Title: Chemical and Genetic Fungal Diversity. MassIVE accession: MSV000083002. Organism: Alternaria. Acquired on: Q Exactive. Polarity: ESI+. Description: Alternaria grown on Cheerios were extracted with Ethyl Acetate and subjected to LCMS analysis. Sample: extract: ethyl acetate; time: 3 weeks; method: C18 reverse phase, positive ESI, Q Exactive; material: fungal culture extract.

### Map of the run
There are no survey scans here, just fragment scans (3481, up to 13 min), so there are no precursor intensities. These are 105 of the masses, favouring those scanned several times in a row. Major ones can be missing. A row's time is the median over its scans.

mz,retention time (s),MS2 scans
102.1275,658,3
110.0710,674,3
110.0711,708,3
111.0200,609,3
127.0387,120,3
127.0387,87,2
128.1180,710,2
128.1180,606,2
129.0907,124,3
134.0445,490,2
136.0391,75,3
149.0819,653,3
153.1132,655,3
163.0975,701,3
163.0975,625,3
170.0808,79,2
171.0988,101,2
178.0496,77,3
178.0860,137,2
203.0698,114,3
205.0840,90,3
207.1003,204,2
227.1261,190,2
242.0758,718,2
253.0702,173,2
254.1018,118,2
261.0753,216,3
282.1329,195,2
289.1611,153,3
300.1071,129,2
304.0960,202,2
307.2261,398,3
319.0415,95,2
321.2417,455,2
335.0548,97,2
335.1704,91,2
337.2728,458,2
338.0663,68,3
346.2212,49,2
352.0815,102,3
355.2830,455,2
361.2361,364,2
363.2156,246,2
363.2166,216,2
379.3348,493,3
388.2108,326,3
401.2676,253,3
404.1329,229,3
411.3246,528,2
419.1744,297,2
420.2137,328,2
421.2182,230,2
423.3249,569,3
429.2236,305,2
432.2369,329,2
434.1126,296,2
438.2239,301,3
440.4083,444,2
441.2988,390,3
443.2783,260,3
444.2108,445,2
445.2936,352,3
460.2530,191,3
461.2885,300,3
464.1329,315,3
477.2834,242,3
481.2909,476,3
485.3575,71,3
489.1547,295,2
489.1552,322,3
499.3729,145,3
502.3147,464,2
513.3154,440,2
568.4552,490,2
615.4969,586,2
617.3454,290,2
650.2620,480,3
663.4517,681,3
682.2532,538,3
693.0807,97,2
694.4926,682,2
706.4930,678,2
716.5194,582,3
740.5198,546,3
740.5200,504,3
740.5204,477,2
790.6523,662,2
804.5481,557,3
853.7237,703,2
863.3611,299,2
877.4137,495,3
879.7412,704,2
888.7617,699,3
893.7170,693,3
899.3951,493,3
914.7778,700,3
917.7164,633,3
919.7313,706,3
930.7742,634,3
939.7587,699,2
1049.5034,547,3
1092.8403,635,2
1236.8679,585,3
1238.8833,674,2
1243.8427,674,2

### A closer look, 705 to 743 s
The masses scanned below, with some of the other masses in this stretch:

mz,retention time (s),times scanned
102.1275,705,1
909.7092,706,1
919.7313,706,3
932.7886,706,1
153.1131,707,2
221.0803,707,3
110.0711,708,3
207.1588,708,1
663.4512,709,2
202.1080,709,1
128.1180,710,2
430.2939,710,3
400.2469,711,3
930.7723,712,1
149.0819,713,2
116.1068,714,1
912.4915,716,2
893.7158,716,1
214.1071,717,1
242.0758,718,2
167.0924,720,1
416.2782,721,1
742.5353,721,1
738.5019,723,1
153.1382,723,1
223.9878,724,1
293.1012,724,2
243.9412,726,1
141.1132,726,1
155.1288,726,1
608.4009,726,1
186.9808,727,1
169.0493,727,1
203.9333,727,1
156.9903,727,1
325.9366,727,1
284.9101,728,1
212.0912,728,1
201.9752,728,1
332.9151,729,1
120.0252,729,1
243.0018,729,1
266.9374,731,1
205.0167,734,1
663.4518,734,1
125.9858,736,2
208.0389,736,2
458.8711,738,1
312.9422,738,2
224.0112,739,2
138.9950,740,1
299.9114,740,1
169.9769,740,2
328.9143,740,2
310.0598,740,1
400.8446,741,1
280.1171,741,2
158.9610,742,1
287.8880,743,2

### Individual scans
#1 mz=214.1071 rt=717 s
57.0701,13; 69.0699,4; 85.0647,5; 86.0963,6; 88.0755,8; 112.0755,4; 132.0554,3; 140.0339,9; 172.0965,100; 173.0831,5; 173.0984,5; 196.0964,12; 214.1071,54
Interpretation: The ion is C10H16NO4+. (p = 1.00).
Peaks:
- m/z 214.1071 C10H16NO4+ precursor
- m/z 196.0964 C10H14NO3+ (loss of H2O)
- m/z 172.0965 C8H14NO3+ (loss of C2H2O)
- m/z 140.0339 C6H6NO3+ (loss of C4H10O)
- m/z 88.0755 C4H10NO+ (loss of C6H6O3)
- m/z 86.0963 C5H12N+ (loss of C5H4O4)
- m/z 85.0647 C5H9O+ (loss of C5H7NO3)
- m/z 57.0701 C4H9+ (loss of C6H7NO4)

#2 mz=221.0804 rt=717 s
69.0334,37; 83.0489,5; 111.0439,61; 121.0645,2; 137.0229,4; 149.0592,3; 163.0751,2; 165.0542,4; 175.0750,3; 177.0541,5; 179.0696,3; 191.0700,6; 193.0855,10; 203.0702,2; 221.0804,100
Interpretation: The ion is C12H13O4+. (p = 0.99).
Peaks:
- m/z 221.0804 C12H13O4+ precursor
- m/z 193.0855 C11H13O3+ (loss of CO)
- m/z 191.0700 C11H11O3+ (loss of CH2O)
- m/z 179.0696 C10H11O3+ (loss of C2H2O)
- m/z 177.0541 C10H9O3+ (loss of C2H4O)
- m/z 175.0750 C11H11O2+ (loss of CH2O2)
- m/z 165.0542 C9H9O3+ (loss of C3H4O)
- m/z 149.0592 C9H9O2+ (loss of C3H4O2)
- m/z 137.0229 C7H5O3+ (loss of C5H8O)
- m/z 111.0439 C6H7O2+ (loss of C6H6O2)
- m/z 83.0489 C5H7O+ (loss of C7H6O3)
- m/z 69.0334 C4H5O+ (loss of C8H8O3)

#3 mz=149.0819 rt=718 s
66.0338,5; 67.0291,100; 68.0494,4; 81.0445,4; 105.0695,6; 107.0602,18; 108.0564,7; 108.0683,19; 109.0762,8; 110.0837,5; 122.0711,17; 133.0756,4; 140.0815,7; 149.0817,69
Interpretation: The ion is C7H9N4+. (p = 1.00).
Peaks:
- m/z 149.0817 C7H9N4+ precursor
- m/z 122.0711 C6H8N3+ (loss of HCN)
- m/z 109.0762 C6H9N2+ (loss of CN2)
- m/z 108.0683 C6H8N2+•
- m/z 107.0602 C6H7N2+ (loss of CH2N2)
- m/z 67.0291 C3H3N2+ (loss of C4H6N2)
- m/z 66.0338 C4H4N+ (loss of C3H5N3)

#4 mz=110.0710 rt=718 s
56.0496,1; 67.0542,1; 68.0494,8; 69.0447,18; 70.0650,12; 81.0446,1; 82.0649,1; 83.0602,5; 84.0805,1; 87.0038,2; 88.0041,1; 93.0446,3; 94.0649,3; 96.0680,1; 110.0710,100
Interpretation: The ion is C5H8N3+. (p = 1.00).
Peaks:
- m/z 110.0710 C5H8N3+ precursor
- m/z 93.0446 C5H5N2+ (loss of NH3)
- m/z 83.0602 C4H7N2+ (loss of HCN)
- m/z 81.0446 C4H5N2+ (loss of CH3N)
- m/z 70.0650 C4H8N+ (loss of CN2)
- m/z 69.0447 C3H5N2+ (loss of C2H3N)
- m/z 68.0494 C4H6N+ (loss of CH2N2)
- m/z 56.0496 C3H6N+ (loss of C2H2N2)

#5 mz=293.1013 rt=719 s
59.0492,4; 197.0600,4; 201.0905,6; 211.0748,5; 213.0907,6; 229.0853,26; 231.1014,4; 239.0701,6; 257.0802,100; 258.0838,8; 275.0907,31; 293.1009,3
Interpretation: Neutral formula C15H16O6 ([M+H]+); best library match Altenuene, SMILES COc1cc(O)c2c(c1)C1=CC(O)C(O)CC1(C)OC2=O. Isomers are not excluded.
Peaks:
- m/z 293.1009 C15H17O6+ precursor
- m/z 275.0907 C15H15O5+ (loss of H2O)
- m/z 257.0802 C15H13O4+ (loss of 2 H2O)
- m/z 239.0701 C15H11O3+ (loss of 3 H2O)
- m/z 231.1014 C14H15O3+ (loss of CH2O3)
- m/z 229.0853 C14H13O3+ (loss of CH2O2 + H2O)
- m/z 213.0907 C14H13O2+ (loss of CH4O4)
- m/z 211.0748 C14H11O2+
- m/z 201.0905 C13H13O2+ (loss of C2H4O4)
- m/z 197.0600 C13H9O2+

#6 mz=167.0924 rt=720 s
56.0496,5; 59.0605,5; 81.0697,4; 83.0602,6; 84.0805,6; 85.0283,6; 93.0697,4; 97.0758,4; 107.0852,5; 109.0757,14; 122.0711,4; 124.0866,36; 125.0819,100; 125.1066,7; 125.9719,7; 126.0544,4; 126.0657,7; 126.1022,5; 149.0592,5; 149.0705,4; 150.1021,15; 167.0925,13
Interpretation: Ion C7H11N4O+, likely [M+H]+ of C7H10N4O; structure open. (p = 0.93).
Peaks:
- m/z 167.0925 C7H11N4O+ precursor
- m/z 126.0657 C5H8N3O+ (loss of C2H3N)
- m/z 125.0819 C5H9N4+ (loss of C2H2O)
- m/z 124.0866 C6H10N3+ (loss of HNCO)
- m/z 122.0711 C6H8N3+ (loss of CH3NO)
- m/z 109.0757 C6H9N2+ (loss of CH2N2O)
- m/z 97.0758 C5H9N2+ (loss of C2H2N2O)
- m/z 84.0805 C5H10N+ (loss of C2HN3O)
- m/z 83.0602 C4H7N2+ (loss of C3H4N2O)
- m/z 59.0605 C2H7N2+ (loss of C5H4N2O)
- m/z 56.0496 C3H6N+ (loss of C4H5N3O)

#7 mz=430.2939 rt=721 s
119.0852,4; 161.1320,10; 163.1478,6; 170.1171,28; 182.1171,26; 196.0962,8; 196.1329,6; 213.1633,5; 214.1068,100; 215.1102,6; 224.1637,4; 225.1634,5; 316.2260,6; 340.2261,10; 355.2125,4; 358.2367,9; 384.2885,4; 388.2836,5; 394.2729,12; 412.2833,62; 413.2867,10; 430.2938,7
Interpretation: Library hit: CCC(C)c1c(O)c(C(=O)C2C3C(C)CC(C)CC3C=CC2C2(C)OC2C)c(O)n1C; C26H39NO4; [M+H]+.
Peaks:
- m/z 430.2938 C26H40NO4+ precursor
- m/z 412.2833 C26H38NO3+ (loss of H2O)
- m/z 394.2729 C26H36NO2+ (loss of 2 H2O)
- m/z 388.2836 C24H38NO3+ (loss of C2H2O)
- m/z 384.2885 C25H38NO2+ (loss of CH2O2)
- m/z 358.2367 C22H32NO3+ from *C1C=CC2CC(C)CC(C)C2C1C(=O)c1c(O)c(C(C)CC)n(C)c1O
- m/z 340.2261 C22H30NO2+ (loss of C4H10O2)
- m/z 316.2260 C20H30NO2+ (loss of C6H10O2)
- m/z 225.1634 C17H21+
- m/z 224.1637 C13H22NO2+
- m/z 214.1068 C10H16NO4+
- m/z 213.1633 C16H21+
- m/z 196.1329 C11H18NO2+
- m/z 196.0962 C10H14NO3+ from *C(=O)c1c(O)c(C(C)CC)n(C)c1O
- m/z 182.1171 C10H16NO2+
- m/z 170.1171 C9H16NO2+ from *c1c(O)c(C(C)CC)n(C)c1O
- m/z 163.1478 C12H19+
- m/z 161.1320 C12H17+
- m/z 119.0852 C9H11+

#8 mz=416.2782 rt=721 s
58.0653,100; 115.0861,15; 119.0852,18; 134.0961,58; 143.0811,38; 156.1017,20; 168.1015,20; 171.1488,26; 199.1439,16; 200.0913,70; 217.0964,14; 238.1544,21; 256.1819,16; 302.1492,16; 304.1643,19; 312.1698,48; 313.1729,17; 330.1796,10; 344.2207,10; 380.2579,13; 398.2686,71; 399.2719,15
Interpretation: Ion C25H38NO4+, likely [M+H]+ of C25H37NO4; structure open. (p = 0.99).
Peaks:
- m/z 398.2686 C25H36NO3+ (loss of H2O)
- m/z 380.2579 C25H34NO2+ (loss of 2 H2O)
- m/z 344.2207 C21H30NO3+ (loss of C4H8O)
- m/z 256.1819 C18H24O+•
- m/z 200.0913 C9H14NO4+
- m/z 168.1015 C9H14NO2+
- m/z 156.1017 C8H14NO2+
- m/z 134.0961 C9H12N+
- m/z 119.0852 C9H11+
- m/z 58.0653 C3H8N+
Chance of each structure for C25H37NO4 [M+H]+:
- CC1CC(C)C2C(C=CC(C3(C)OC3C)C2C(=O)C2=C(O)C(C(C)C)N(C)C2=O)C1 27%
- something else 73%

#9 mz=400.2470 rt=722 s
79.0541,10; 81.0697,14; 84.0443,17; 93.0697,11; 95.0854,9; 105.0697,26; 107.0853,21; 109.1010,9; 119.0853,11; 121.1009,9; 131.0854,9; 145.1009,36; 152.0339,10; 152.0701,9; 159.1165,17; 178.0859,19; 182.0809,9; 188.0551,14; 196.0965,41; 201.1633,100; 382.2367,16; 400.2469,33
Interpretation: Tentative: Altersetin (C24H33NO4, [M+H]+), CC=CC=CC1C=CC2CC(C)CCC2C1(C)C(O)=C1C(=O)C(C(C)O)N=C1O, or a close isomer. Alternative with the same formula: CC=CC=CC1C=CC2CC(C)CCC2C1(C)C(=O)c1c(O)[nH]c(C(C)O)c1O.
Peaks:
- m/z 400.2469 C24H34NO4+ precursor
- m/z 382.2367 C24H32NO3+ (loss of H2O)
- m/z 201.1633 C15H21+ (loss of C9H13NO4)
- m/z 196.0965 C10H14NO3+
- m/z 182.0809 C9H12NO3+
- m/z 178.0859 C10H12NO2+
- m/z 159.1165 C12H15+
- m/z 152.0701 C8H10NO2+
- m/z 152.0339 C7H6NO3+
- m/z 145.1009 C11H13+
- m/z 131.0854 C10H11+
- m/z 121.1009 C9H13+
- m/z 119.0853 C9H11+
- m/z 109.1010 C8H13+
- m/z 107.0853 C8H11+
- m/z 105.0697 C8H9+
- m/z 95.0854 C7H11+
- m/z 93.0697 C7H9+
- m/z 84.0443 C4H6NO+
- m/z 81.0697 C6H9+
- m/z 79.0541 C6H7+

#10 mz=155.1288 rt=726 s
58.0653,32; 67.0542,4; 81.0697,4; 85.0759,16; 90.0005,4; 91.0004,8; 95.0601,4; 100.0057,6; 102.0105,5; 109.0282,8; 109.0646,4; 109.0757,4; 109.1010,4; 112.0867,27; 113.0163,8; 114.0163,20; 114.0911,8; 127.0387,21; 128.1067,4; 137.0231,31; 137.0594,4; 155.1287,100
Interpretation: Tentative composition C7H15N4+.

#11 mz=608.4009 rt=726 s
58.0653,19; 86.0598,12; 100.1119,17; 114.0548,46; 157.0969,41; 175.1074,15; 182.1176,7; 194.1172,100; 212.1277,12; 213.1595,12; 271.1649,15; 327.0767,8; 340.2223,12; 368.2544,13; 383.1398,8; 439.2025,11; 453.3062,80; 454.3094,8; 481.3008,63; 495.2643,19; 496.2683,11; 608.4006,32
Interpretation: Ion C31H54N5O7+, likely [M+H]+ of C31H53N5O7; structure open. (p = 0.99). Class: Peptidomimetics.
Peaks:
- m/z 608.4006 C31H54N5O7+ precursor
- m/z 481.3008 C24H41N4O6+ (loss of C7H13NO)
- m/z 453.3062 C23H41N4O5+ (loss of C8H13NO2)
- m/z 368.2544 C19H34N3O4+
- m/z 340.2223 C17H30N3O4+
- m/z 271.1649 C13H23N2O4+
- m/z 213.1595 C11H21N2O2+
- m/z 212.1277 C11H18NO3+
- m/z 194.1172 C11H16NO2+
- m/z 182.1176 C10H16NO2+
- m/z 175.1074 C7H15N2O3+
- m/z 157.0969 C7H13N2O2+
- m/z 114.0548 C5H8NO2+
- m/z 100.1119 C6H14N+
- m/z 86.0598 C4H8NO+
- m/z 58.0653 C3H8N+
Chance of each structure for C31H53N5O7 [M+H]+:
- CCC(C)C1NC(=O)C2CCCN2C(=O)C(C(C)CC)OC(=O)CCNC(=O)C(C)N(C)C(=O)C(C(C)CC)N(C)C1=O 7%
- CCC(C)C1N=C(O)C2CCCN2C(=O)C(CC(C)C)OC(=O)CCN=C(O)C(C)N(C)C(=O)C(C(C)CC)N(C)C1=O 6%
- something else 87%

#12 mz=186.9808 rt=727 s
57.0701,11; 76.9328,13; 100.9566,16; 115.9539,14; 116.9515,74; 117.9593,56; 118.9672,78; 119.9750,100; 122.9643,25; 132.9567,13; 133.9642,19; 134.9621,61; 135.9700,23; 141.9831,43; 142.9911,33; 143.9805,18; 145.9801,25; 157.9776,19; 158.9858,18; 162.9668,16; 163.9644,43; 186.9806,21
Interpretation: Likely inorganic or metal-containing ion. This scan alone may not settle the call. (p = 0.78)

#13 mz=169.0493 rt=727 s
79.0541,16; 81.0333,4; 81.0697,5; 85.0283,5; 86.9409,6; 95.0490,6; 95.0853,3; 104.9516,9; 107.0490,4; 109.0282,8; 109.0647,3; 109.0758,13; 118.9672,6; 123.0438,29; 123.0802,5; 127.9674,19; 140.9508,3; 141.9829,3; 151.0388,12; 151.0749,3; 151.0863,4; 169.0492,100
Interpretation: Ion C8H9O4+, likely [M+H]+ of C8H8O4; structure open. (p = 0.77).
Peaks:
- m/z 169.0492 C8H9O4+ precursor
- m/z 151.0388 C8H7O3+ (loss of H2O)
- m/z 123.0438 C7H7O2+ (loss of CH2O2)
- m/z 109.0282 C6H5O2+ (loss of C2H4O2)
- m/z 107.0490 C7H7O+ (loss of CH2O3)
- m/z 95.0490 C6H7O+ (loss of C2H2O3)
- m/z 85.0283 C4H5O2+ (loss of C4H4O2)
- m/z 81.0697 C6H9+ (loss of C2O4)
- m/z 81.0333 C5H5O+ (loss of C3H4O3)
- m/z 79.0541 C6H7+ (loss of C2H2O4)
Chance of each structure for C8H8O4 [M+H]+:
- Norcantharidin, O=C1OC(=O)C2C3CCC(O3)C12 10%
- something else 90%

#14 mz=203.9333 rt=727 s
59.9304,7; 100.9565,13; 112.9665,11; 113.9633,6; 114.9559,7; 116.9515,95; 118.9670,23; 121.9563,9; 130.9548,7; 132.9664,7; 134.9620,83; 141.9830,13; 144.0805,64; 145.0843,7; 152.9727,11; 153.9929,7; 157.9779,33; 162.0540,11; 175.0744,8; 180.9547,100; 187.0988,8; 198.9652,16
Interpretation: Formula: undetermined. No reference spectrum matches.

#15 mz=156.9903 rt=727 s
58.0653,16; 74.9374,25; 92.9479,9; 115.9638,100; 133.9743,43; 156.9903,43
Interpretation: Likely inorganic or metal-containing ion. (p = 0.80)

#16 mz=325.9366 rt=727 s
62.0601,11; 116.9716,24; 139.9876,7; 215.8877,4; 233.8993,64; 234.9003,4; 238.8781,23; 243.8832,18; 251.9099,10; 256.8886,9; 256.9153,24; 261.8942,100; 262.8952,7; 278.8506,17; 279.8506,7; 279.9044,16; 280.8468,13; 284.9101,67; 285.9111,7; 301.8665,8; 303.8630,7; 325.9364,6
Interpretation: Likely inorganic or metal-containing ion. (p = 0.80)

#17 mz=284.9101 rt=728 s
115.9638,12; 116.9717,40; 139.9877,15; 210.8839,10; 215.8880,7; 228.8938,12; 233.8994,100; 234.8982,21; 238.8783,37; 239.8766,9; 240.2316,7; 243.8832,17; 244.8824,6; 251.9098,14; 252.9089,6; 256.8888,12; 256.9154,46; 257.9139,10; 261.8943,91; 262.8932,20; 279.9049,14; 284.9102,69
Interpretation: Likely inorganic or metal-containing ion. (p = 0.80)

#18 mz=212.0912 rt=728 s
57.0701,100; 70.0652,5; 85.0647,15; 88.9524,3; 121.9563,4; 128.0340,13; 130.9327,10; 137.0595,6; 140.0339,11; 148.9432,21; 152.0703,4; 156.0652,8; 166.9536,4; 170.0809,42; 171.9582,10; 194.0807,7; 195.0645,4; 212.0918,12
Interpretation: Tentative composition C10H14NO4+. (p = 0.77).
Peaks:
- m/z 212.0918 C10H14NO4+ precursor
- m/z 195.0645 C10H11O4+ (loss of NH3)
- m/z 194.0807 C10H12NO3+ (loss of H2O)
- m/z 170.0809 C8H12NO3+ (loss of C2H2O)
- m/z 156.0652 C7H10NO3+ (loss of C3H4O)
- m/z 140.0339 C6H6NO3+ (loss of C4H8O)
- m/z 137.0595 C8H9O2+ (loss of C2H5NO2)
- m/z 128.0340 C5H6NO3+ (loss of C5H8O)
- m/z 85.0647 C5H9O+ (loss of C5H5NO3)
- m/z 70.0652 C4H8N+ (loss of C6H6O4)
- m/z 57.0701 C4H9+ (loss of C6H5NO4)

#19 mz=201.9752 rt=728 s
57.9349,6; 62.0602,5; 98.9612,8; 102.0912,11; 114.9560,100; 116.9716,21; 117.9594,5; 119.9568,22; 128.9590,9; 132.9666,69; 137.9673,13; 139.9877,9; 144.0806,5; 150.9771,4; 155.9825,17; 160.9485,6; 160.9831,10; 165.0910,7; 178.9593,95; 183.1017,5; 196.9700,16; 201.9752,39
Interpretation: Likely inorganic or metal-containing ion. (p = 0.80)

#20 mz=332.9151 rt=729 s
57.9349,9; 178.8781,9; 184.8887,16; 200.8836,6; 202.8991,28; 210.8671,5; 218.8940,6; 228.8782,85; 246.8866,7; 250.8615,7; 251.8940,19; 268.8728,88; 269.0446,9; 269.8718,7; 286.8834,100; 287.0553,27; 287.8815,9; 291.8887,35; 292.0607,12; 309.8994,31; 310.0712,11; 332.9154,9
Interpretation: Likely inorganic or metal-containing ion. (p = 0.80)

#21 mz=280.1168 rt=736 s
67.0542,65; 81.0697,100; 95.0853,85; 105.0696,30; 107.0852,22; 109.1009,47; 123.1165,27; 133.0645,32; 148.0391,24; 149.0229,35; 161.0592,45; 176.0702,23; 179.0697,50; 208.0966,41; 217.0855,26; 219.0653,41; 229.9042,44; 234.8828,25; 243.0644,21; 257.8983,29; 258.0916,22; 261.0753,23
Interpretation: Tentative composition C14H18NO5+. (p = 0.64).
Peaks:
- m/z 219.0653 C12H11O4+ (loss of C2H7NO)
- m/z 217.0855 C13H13O3+ (loss of CH5NO2)
- m/z 208.0966 C11H14NO3+ (loss of C3H4O2)
- m/z 179.0697 C10H11O3+ (loss of C4H7NO2)
- m/z 176.0702 C10H10NO2+ (loss of C4H8O3)
- m/z 161.0592 C10H9O2+ (loss of C4H9NO3)
- m/z 149.0229 C8H5O3+ (loss of C6H13NO2)
- m/z 148.0391 C8H6NO2+ (loss of C6H12O3)
- m/z 133.0645 C9H9O+ (loss of C5H9NO4)
- m/z 123.1165 C9H15+ (loss of C5H3NO5)
- m/z 109.1009 C8H13+ (loss of C6H5NO5)
- m/z 107.0852 C8H11+ (loss of C6H7NO5)
- m/z 105.0696 C8H9+ (loss of C6H9NO5)
- m/z 95.0853 C7H11+ (loss of C7H7NO5)
- m/z 81.0697 C6H9+ (loss of C8H9NO5)
- m/z 67.0542 C5H7+
Chance of each structure for C14H17NO5 [M+H]+:
- C=C1C(O)C2(C(=O)N1OC)C(=CCC)C=CC(=O)C2O 20%
- something else 80%

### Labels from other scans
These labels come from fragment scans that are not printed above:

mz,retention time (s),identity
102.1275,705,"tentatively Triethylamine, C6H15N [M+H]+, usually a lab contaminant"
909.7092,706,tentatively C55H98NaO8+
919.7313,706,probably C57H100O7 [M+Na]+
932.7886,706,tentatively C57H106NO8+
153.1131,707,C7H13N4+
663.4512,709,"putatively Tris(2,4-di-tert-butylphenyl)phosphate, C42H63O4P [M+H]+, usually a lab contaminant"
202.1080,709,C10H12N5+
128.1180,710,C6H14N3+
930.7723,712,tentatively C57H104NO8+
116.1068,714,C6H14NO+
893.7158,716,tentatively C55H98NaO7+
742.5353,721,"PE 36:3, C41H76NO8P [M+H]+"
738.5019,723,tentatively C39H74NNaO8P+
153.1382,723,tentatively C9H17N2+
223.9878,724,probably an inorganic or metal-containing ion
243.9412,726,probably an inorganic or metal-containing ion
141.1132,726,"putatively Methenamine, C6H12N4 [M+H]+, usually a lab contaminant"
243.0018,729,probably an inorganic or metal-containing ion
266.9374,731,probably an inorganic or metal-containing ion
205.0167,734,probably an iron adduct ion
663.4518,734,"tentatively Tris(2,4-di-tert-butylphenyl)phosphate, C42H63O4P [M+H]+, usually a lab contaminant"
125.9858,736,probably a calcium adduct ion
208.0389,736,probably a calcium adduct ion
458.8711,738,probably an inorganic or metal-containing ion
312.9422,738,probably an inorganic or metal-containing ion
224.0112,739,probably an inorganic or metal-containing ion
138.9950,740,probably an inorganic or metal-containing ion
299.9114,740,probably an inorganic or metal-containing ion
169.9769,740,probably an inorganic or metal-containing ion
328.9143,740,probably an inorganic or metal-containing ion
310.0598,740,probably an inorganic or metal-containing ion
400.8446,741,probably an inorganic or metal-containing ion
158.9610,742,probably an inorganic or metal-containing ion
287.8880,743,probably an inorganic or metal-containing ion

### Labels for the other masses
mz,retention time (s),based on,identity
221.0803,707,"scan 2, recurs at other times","C12H13O4+ (perhaps background, or a peak's tail)"
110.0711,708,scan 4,C5H8N3+
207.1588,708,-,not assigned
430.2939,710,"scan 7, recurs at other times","putatively CCC(C)c1c(O)c(C(=O)C2C3C(C)CC(C)CC3C=CC2C2(C)OC2C)c(O)n1C, C26H39NO4 [M+H]+ (perhaps background, or a peak's tail)"
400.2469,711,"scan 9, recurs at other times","tentatively Altersetin or an isomer, C24H33NO4 [M+H]+ (perhaps background, or a peak's tail)"
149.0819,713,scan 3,C7H9N4+
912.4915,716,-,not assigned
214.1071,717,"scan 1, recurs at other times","C10H16NO4+ (perhaps background, or a peak's tail)"
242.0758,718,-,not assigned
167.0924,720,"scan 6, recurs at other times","probably C7H10N4O [M+H]+ (perhaps background, or a peak's tail)"
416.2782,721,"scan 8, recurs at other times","probably C25H37NO4 [M+H]+ (perhaps background, or a peak's tail)"
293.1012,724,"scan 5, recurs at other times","putatively Altenuene, C15H16O6 [M+H]+ (perhaps background, or a peak's tail)"
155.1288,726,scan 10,tentatively C7H15N4+
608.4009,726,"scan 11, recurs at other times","probably C31H53N5O7 [M+H]+ (perhaps background, or a peak's tail)"
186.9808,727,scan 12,probably an inorganic or metal-containing ion
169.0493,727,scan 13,probably C8H8O4 [M+H]+
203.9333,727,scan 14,not assigned
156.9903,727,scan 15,probably an inorganic or metal-containing ion
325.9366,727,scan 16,probably an inorganic or metal-containing ion
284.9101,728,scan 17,probably an inorganic or metal-containing ion
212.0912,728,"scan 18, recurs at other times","tentatively C10H14NO4+ (perhaps background, or a peak's tail)"
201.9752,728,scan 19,probably an inorganic or metal-containing ion
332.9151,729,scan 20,probably an inorganic or metal-containing ion
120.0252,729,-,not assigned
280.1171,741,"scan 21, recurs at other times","tentatively C14H18NO5+ (perhaps background, or a peak's tail)"